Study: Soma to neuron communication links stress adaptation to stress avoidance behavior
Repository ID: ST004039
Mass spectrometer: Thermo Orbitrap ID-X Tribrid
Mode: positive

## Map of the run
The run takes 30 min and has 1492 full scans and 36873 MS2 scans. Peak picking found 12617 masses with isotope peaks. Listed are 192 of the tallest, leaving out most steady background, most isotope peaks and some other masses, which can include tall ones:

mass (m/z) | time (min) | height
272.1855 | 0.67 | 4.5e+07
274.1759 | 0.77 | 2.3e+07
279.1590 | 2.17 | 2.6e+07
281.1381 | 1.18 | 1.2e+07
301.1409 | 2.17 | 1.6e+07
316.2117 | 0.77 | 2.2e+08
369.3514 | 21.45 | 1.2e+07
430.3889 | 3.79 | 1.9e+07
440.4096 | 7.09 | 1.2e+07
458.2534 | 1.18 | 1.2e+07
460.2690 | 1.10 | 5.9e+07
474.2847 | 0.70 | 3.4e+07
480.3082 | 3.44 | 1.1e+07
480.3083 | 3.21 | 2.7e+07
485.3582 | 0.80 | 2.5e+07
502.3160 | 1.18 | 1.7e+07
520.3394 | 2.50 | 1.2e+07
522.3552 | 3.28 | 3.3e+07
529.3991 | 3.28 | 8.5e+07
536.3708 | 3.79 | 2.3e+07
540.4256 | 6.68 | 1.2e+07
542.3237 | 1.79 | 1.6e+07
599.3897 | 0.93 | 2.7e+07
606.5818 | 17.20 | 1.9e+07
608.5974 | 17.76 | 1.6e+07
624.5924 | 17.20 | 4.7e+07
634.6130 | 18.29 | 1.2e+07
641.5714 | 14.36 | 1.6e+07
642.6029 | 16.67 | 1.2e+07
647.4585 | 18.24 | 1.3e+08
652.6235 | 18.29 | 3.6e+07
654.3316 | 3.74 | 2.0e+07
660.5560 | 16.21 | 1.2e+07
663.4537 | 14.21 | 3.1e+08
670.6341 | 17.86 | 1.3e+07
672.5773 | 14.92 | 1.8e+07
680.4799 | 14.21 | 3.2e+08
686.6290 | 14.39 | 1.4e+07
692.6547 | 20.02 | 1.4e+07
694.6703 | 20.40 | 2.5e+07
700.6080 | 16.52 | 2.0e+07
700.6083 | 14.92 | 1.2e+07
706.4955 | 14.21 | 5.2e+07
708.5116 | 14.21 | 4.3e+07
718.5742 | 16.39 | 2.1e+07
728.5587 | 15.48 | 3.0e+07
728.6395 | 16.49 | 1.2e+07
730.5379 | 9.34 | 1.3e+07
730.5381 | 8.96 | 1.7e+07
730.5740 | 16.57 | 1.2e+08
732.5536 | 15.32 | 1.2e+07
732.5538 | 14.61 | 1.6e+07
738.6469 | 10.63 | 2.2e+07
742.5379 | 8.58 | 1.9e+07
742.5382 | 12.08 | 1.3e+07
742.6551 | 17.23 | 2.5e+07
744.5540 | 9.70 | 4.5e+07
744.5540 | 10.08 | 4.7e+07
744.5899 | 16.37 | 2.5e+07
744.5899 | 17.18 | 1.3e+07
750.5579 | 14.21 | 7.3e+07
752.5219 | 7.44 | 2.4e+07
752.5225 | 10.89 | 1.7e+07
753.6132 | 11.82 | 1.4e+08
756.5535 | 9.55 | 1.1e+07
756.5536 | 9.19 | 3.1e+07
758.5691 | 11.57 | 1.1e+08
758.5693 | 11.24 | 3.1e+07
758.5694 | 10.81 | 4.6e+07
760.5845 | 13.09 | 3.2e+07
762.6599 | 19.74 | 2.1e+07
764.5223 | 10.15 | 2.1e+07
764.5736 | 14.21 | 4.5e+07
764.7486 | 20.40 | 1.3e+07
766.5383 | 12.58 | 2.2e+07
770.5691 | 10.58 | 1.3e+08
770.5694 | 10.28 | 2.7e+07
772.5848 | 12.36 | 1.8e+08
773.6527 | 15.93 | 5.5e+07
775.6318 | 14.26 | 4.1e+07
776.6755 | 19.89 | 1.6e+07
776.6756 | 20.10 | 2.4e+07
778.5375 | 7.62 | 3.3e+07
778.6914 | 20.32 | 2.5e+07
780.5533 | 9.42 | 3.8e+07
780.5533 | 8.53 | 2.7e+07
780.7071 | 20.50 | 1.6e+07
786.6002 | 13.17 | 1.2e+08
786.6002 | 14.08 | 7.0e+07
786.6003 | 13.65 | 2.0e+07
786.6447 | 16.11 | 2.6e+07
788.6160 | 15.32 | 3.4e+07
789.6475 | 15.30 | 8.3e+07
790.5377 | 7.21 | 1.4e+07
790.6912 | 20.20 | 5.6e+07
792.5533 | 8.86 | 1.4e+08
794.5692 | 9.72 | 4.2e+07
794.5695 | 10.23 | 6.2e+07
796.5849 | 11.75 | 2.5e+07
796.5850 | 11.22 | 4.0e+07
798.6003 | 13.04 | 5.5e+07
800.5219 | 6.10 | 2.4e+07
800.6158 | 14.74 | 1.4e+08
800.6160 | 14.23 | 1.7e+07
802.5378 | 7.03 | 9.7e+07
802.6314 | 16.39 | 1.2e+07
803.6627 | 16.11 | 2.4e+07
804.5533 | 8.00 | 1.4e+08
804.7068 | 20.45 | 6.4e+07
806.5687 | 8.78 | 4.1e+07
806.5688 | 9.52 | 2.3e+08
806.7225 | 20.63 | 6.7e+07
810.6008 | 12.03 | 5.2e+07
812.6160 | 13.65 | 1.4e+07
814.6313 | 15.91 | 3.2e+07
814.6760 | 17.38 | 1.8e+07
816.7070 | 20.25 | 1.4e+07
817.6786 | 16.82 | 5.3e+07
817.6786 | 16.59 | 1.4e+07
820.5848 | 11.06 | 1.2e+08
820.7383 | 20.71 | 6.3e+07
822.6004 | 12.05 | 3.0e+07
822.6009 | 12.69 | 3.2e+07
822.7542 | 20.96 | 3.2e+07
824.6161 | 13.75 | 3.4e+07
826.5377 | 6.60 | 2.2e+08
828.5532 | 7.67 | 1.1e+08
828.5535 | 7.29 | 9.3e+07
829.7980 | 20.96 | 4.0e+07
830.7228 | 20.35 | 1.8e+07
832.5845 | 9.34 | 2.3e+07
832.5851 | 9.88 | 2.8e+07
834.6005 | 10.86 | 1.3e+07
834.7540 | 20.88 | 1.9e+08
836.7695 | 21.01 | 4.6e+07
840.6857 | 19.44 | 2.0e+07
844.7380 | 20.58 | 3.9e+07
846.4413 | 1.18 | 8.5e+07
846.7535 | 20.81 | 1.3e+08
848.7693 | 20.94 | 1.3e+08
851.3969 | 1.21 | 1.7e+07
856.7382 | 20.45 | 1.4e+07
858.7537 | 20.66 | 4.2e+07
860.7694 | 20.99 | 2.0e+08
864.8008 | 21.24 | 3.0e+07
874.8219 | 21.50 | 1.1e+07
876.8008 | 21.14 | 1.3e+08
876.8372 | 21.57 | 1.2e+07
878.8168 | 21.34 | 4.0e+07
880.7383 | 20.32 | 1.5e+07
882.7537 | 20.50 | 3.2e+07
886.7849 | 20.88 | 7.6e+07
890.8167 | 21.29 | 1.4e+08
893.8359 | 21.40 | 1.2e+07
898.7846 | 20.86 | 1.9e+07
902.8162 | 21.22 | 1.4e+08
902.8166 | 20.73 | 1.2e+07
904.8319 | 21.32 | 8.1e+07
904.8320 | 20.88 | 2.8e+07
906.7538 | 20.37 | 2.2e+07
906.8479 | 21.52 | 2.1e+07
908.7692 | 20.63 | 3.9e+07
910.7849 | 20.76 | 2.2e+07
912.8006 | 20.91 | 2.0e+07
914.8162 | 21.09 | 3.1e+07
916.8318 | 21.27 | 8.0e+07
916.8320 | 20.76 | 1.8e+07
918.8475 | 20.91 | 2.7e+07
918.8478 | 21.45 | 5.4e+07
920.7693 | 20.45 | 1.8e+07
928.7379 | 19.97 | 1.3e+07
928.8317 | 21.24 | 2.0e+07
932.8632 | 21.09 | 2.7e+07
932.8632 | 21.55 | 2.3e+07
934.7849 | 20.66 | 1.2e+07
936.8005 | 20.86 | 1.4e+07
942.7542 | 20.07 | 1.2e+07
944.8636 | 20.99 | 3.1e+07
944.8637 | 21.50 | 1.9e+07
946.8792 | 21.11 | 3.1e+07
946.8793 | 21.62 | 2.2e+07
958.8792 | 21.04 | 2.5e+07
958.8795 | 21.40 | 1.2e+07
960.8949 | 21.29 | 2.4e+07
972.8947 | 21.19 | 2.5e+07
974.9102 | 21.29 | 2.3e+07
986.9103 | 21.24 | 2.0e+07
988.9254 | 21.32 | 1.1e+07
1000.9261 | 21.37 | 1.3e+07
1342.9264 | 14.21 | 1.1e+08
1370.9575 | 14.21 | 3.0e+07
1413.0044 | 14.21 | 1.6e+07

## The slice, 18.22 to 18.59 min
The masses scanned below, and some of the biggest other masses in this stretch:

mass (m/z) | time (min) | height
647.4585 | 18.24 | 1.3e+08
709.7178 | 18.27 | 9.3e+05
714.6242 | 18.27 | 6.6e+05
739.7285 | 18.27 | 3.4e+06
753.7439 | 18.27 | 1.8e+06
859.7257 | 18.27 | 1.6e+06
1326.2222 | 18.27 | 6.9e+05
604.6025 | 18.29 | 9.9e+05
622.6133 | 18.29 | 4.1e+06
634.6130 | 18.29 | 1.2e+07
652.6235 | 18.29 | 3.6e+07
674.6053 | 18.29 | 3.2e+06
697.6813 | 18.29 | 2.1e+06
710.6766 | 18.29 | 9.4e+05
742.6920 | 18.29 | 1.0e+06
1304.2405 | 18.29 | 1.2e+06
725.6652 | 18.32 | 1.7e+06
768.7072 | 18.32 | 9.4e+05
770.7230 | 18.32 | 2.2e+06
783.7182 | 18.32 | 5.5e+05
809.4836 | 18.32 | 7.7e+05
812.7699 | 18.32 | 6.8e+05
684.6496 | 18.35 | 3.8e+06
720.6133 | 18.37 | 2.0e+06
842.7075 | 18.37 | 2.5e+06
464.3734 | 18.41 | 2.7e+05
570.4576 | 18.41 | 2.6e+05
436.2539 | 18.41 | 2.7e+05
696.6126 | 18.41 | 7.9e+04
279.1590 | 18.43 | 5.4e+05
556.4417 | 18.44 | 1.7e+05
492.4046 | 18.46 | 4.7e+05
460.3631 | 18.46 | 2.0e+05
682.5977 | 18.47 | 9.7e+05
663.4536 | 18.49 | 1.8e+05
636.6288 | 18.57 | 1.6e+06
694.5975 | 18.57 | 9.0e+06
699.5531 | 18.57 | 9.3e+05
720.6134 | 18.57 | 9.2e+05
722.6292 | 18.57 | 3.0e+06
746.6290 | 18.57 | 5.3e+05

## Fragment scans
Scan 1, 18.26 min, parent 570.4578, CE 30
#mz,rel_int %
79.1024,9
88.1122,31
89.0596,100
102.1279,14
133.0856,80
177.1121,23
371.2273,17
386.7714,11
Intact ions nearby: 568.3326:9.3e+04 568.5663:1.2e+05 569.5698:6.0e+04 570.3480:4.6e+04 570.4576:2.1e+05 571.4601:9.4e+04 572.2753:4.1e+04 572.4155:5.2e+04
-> Ion formula C29H64NO9+; adduct and structure open. Class: Organooxygen compounds.
Peak formulas, by exact mass: 371.2273: C16H35O9+ | 177.1121: C8H17O4+ | 133.0856: C6H13O3+ | 89.0596: C4H9O2+

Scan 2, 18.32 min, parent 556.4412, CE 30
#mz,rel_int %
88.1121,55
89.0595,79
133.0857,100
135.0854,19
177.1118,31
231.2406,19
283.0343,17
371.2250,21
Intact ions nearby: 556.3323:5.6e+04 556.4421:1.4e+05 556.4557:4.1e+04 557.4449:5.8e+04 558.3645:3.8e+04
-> Ion formula C28H62NO9+; adduct and structure open. Class: Organooxygen compounds.
Peak formulas, by exact mass: 177.1118: C8H17O4+ | 133.0857: C6H13O3+ | 89.0595: C4H9O2+

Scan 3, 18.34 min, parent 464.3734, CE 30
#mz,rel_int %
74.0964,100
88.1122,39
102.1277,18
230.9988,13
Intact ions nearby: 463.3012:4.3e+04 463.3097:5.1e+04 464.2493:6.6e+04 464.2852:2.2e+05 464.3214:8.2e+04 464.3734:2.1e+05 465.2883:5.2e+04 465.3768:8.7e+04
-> Ion formula C28H50NO4+; adduct and structure open.
Peak formulas, by exact mass: 102.1277: C6H16N+ | 88.1122: C5H14N+ | 74.0964: C4H12N+

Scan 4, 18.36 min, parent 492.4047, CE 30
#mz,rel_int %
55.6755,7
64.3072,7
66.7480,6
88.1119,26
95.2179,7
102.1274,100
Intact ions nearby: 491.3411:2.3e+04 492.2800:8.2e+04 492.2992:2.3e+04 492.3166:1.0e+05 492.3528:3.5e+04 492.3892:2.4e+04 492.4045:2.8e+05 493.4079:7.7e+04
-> Tentative composition C30H54NO4+.
Peak formulas, by exact mass: 102.1274: C6H16N+ | 88.1119: C5H14N+

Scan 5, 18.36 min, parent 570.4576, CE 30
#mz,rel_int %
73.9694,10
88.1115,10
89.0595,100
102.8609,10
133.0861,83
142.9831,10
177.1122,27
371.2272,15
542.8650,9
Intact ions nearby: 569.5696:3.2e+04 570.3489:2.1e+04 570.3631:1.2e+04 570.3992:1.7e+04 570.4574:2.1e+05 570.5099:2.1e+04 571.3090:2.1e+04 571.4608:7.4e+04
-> Ion C29H64NO9+, likely [M+NH4]+ of C29H60O9; structure open. Class: Organooxygen compounds.
Candidates for C29H60O9 [M+NH4]+, with the chance of each: CCCCCCCCCCCC(C)OCCOCCOCCOCCOCCOCCOCCOCCO (0.26) | CCCCCCCCCCCCCOCCOCCOCCOCCOCCOCCOCCOCCO (0.14) | CCCCCCCCCCC(CC)OCCOCCOCCOCCOCCOCCOCCOCCO (in silico) (0.04) | CCCCCCC(CCCCCC)OCCOCCOCCOCCOCCOCCOCCOCCO (in silico) (0.03) | not listed (0.53)
Peak formulas, by exact mass: 371.2272: C16H35O9+ | 177.1122: C8H17O4+ | 133.0861: C6H13O3+ | 89.0595: C4H9O2+

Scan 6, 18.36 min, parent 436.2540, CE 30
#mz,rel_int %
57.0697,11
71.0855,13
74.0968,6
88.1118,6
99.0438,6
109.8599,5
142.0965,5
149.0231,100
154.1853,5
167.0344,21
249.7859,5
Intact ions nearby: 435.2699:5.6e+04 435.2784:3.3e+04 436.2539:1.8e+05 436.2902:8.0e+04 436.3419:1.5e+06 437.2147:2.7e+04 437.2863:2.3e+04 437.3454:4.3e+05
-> Small ions: 99.0438 C5H7O2+, 88.1118 C5H14N+, 71.0855 C5H11+, 57.0697 C4H9+. The spectrum may be mixed.

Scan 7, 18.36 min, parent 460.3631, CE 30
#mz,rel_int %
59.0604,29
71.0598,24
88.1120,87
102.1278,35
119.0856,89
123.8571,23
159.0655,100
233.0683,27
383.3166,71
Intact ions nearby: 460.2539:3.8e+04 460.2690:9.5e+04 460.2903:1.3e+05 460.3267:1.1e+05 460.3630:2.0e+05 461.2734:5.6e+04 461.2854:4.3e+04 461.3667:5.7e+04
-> Ion formula C25H50NO6+; adduct and structure open.
Peak formulas, by exact mass: 159.0655: C7H11O4+ | 119.0856: C9H11+

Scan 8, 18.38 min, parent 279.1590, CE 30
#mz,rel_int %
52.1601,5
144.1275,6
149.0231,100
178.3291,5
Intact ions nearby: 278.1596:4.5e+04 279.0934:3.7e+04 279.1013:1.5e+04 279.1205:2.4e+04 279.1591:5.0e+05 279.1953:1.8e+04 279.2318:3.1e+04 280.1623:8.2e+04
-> Ion formula C16H23O4+; adduct and structure open. This scan alone may not settle the call.
Candidates for C16H22O4 [M+H]+, with the chance of each: Dibutyl phthalate, CCCCOC(=O)c1ccccc1C(=O)OCCCC (0.24) | Diisobutyl phthalate, CC(C)COC(=O)c1ccccc1C(=O)OCC(C)C (0.15) | Octyl hydrogen phthalate, CCCCCCCCOC(=O)c1ccccc1C(=O)O (0.03) | not listed (0.58)
Peak formulas, by exact mass: 149.0231: C8H5O3+

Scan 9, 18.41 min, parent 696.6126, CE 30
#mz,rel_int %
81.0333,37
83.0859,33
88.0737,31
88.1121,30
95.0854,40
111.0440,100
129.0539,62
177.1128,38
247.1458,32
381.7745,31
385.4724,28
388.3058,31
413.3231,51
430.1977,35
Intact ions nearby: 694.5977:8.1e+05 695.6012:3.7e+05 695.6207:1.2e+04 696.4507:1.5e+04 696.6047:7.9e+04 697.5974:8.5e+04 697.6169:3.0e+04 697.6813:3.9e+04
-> Tentative composition C42H82NO6+. Another ion of the same compound would help confirm this.
Peak formulas, by exact mass: 388.3058: C21H42NO5+ | 129.0539: C6H9O3+ | 111.0440: C6H7O2+ | 95.0854: C7H11+ | 88.1121: C5H14N+ | 83.0859: C6H11+ | 81.0333: C5H5O+

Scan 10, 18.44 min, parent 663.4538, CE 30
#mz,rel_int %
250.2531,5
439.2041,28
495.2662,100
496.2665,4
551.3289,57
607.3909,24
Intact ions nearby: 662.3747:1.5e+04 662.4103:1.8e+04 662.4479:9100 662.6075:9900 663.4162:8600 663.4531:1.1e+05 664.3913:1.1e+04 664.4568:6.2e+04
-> Tris(2,4-di-tert-butylphenyl)phosphate, C42H63O4P, [M+H]+, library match (level 2). SMILES CC(C)(C)c1ccc(OP(=O)(Oc2ccc(C(C)(C)C)cc2C(C)(C)C)Oc2ccc(C(C)(C)C)cc2C(C)(C)C)c(C(C)(C)C)c1. Compound class: Organic phosphoric acids and derivatives.
Peak formulas, by exact mass: 607.3909: C38H56O4P+ (C4H8 lost) | 551.3289: C34H48O4P+ | 495.2662: C30H40O4P+

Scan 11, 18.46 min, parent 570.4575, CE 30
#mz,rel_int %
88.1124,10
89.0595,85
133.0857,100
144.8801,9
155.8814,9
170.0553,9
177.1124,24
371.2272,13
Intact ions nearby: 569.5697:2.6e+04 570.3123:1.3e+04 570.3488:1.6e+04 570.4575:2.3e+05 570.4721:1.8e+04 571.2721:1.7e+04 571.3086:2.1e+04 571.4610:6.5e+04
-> Ion C29H64NO9+, likely [M+NH4]+ of C29H60O9; structure open.
Candidates for C29H60O9 [M+NH4]+, with the chance of each: CCCCCCCCCCCC(C)OCCOCCOCCOCCOCCOCCOCCOCCO (0.26) | CCCCCCCCCCCCCOCCOCCOCCOCCOCCOCCOCCOCCO (0.14) | CCCCCCCCCCC(CC)OCCOCCOCCOCCOCCOCCOCCOCCO (in silico) (0.04) | CCCCCCC(CCCCCC)OCCOCCOCCOCCOCCOCCOCCOCCO (in silico) (0.03) | not listed (0.53)
Peak formulas, by exact mass: 371.2272: C16H35O9+ | 177.1124: C8H17O4+ | 133.0857: C6H13O3+ | 89.0595: C4H9O2+

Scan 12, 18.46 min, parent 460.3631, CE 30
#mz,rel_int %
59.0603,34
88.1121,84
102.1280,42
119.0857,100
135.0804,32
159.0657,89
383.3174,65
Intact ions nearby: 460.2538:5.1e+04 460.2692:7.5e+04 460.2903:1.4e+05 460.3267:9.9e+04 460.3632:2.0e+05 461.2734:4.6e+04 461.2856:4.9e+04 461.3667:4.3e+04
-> Ion formula C25H50NO6+; adduct and structure open.
Peak formulas, by exact mass: 159.0657: C7H11O4+ | 135.0804: C9H11O+ | 119.0857: C9H11+

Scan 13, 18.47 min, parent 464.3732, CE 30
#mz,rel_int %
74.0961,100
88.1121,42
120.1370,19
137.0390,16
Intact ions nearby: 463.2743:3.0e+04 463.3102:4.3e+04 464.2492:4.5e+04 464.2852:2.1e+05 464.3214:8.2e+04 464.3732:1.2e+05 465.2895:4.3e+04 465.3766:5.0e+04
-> Ion formula C28H50NO4+; adduct and structure open.
Peak formulas, by exact mass: 88.1121: C5H14N+ | 74.0961: C4H12N+

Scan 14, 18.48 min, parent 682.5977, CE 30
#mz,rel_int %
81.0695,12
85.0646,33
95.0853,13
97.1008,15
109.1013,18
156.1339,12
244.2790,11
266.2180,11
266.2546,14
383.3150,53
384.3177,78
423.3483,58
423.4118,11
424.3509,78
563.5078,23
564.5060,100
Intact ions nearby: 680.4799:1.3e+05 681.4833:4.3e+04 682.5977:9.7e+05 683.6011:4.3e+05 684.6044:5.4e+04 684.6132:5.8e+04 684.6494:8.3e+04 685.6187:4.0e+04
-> Ion formula C41H80NO6+; adduct and structure open.

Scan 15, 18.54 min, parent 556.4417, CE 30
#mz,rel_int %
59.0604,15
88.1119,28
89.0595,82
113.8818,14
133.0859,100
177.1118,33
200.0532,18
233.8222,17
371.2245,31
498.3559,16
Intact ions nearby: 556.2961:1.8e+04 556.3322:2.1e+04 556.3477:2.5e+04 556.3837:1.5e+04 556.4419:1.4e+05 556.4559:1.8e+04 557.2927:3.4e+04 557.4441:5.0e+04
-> Ion formula C28H62NO9+; adduct and structure open. Class: Organooxygen compounds.
Peak formulas, by exact mass: 177.1118: C8H17O4+ | 133.0859: C6H13O3+ | 89.0595: C4H9O2+

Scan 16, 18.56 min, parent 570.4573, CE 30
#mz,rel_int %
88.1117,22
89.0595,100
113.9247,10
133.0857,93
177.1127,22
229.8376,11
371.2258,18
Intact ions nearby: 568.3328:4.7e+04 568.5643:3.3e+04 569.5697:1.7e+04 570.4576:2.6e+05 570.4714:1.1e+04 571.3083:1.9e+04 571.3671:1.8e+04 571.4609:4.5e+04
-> Ion formula C29H64NO9+; adduct and structure open. Class: Organooxygen compounds.
Peak formulas, by exact mass: 371.2258: C16H35O9+ | 177.1127: C8H17O4+ | 133.0857: C6H13O3+ | 89.0595: C4H9O2+

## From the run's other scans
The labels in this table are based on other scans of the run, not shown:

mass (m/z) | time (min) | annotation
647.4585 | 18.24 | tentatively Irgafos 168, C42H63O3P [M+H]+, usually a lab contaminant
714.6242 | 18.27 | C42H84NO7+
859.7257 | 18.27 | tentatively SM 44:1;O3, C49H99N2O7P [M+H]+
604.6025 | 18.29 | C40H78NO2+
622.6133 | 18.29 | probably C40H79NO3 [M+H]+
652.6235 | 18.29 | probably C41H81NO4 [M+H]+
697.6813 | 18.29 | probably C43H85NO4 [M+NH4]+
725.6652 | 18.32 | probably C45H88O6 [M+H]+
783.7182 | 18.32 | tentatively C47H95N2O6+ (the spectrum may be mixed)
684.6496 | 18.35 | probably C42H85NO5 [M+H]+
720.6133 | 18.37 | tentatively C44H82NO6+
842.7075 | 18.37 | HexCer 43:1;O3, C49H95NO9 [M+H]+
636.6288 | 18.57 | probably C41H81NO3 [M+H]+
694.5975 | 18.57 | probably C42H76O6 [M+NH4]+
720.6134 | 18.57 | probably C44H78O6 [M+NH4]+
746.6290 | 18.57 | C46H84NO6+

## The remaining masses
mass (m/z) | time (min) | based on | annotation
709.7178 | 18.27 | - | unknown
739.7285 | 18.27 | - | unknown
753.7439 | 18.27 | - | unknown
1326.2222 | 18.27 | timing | probably [2M+Na]+ of the molecule that gives 652.6235 (C41H81NO4)
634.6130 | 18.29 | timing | probably [M+H-H2O]+ of the molecule that gives 652.6235 (C41H81NO4)
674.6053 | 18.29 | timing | probably [M+Na]+ of the molecule that gives 652.6235 (C41H81NO4)
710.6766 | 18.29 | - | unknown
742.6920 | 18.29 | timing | probably [M+NH4]+ of the molecule that gives 725.6652 (C45H88O6)
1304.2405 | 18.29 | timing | probably [2M+H]+ of the molecule that gives 652.6235 (C41H81NO4)
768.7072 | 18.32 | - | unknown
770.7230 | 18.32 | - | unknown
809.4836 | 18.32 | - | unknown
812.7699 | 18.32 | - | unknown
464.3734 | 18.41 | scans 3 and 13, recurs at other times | C28H50NO4+ (perhaps background, or a peak's tail)
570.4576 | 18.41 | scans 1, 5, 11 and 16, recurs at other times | probably C29H60O9 [M+NH4]+ (perhaps background, or a peak's tail)
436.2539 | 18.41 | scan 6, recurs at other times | unknown (perhaps background, or a peak's tail)
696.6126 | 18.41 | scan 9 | tentatively C42H82NO6+
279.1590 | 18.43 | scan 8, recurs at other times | probably C16H23O4+ (perhaps background, or a peak's tail)
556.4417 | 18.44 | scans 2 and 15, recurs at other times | C28H62NO9+ (perhaps background, or a peak's tail)
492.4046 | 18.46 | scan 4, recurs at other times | tentatively C30H54NO4+ (perhaps background, or a peak's tail)
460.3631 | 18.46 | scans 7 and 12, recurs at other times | C25H50NO6+ (perhaps background, or a peak's tail)
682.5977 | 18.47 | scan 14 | probably C41H80NO6+
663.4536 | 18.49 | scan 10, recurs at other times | putatively Tris(2,4-di-tert-butylphenyl)phosphate, C42H63O4P [M+H]+, usually a lab contaminant (perhaps background, or a peak's tail)
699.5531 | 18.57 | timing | probably [M+Na]+ of the molecule that gives 694.5975 (C42H76O6)
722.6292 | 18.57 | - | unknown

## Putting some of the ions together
- At 18.29 min, 5 masses probably come from one molecule, C41H81NO4: 652.6235 [M+H]+, 674.6053 [M+Na]+, 634.6130 [M+H-H2O]+, 1304.2405 [2M+H]+ and 1326.2222 [2M+Na]+.
- At 18.32 min, 2 masses probably come from one molecule, C45H88O6: 725.6652 [M+H]+ and 742.6920 [M+NH4]+.
- At 18.57 min, 2 masses probably come from one molecule, C42H76O6: 694.5975 [M+NH4]+ and 699.5531 [M+Na]+.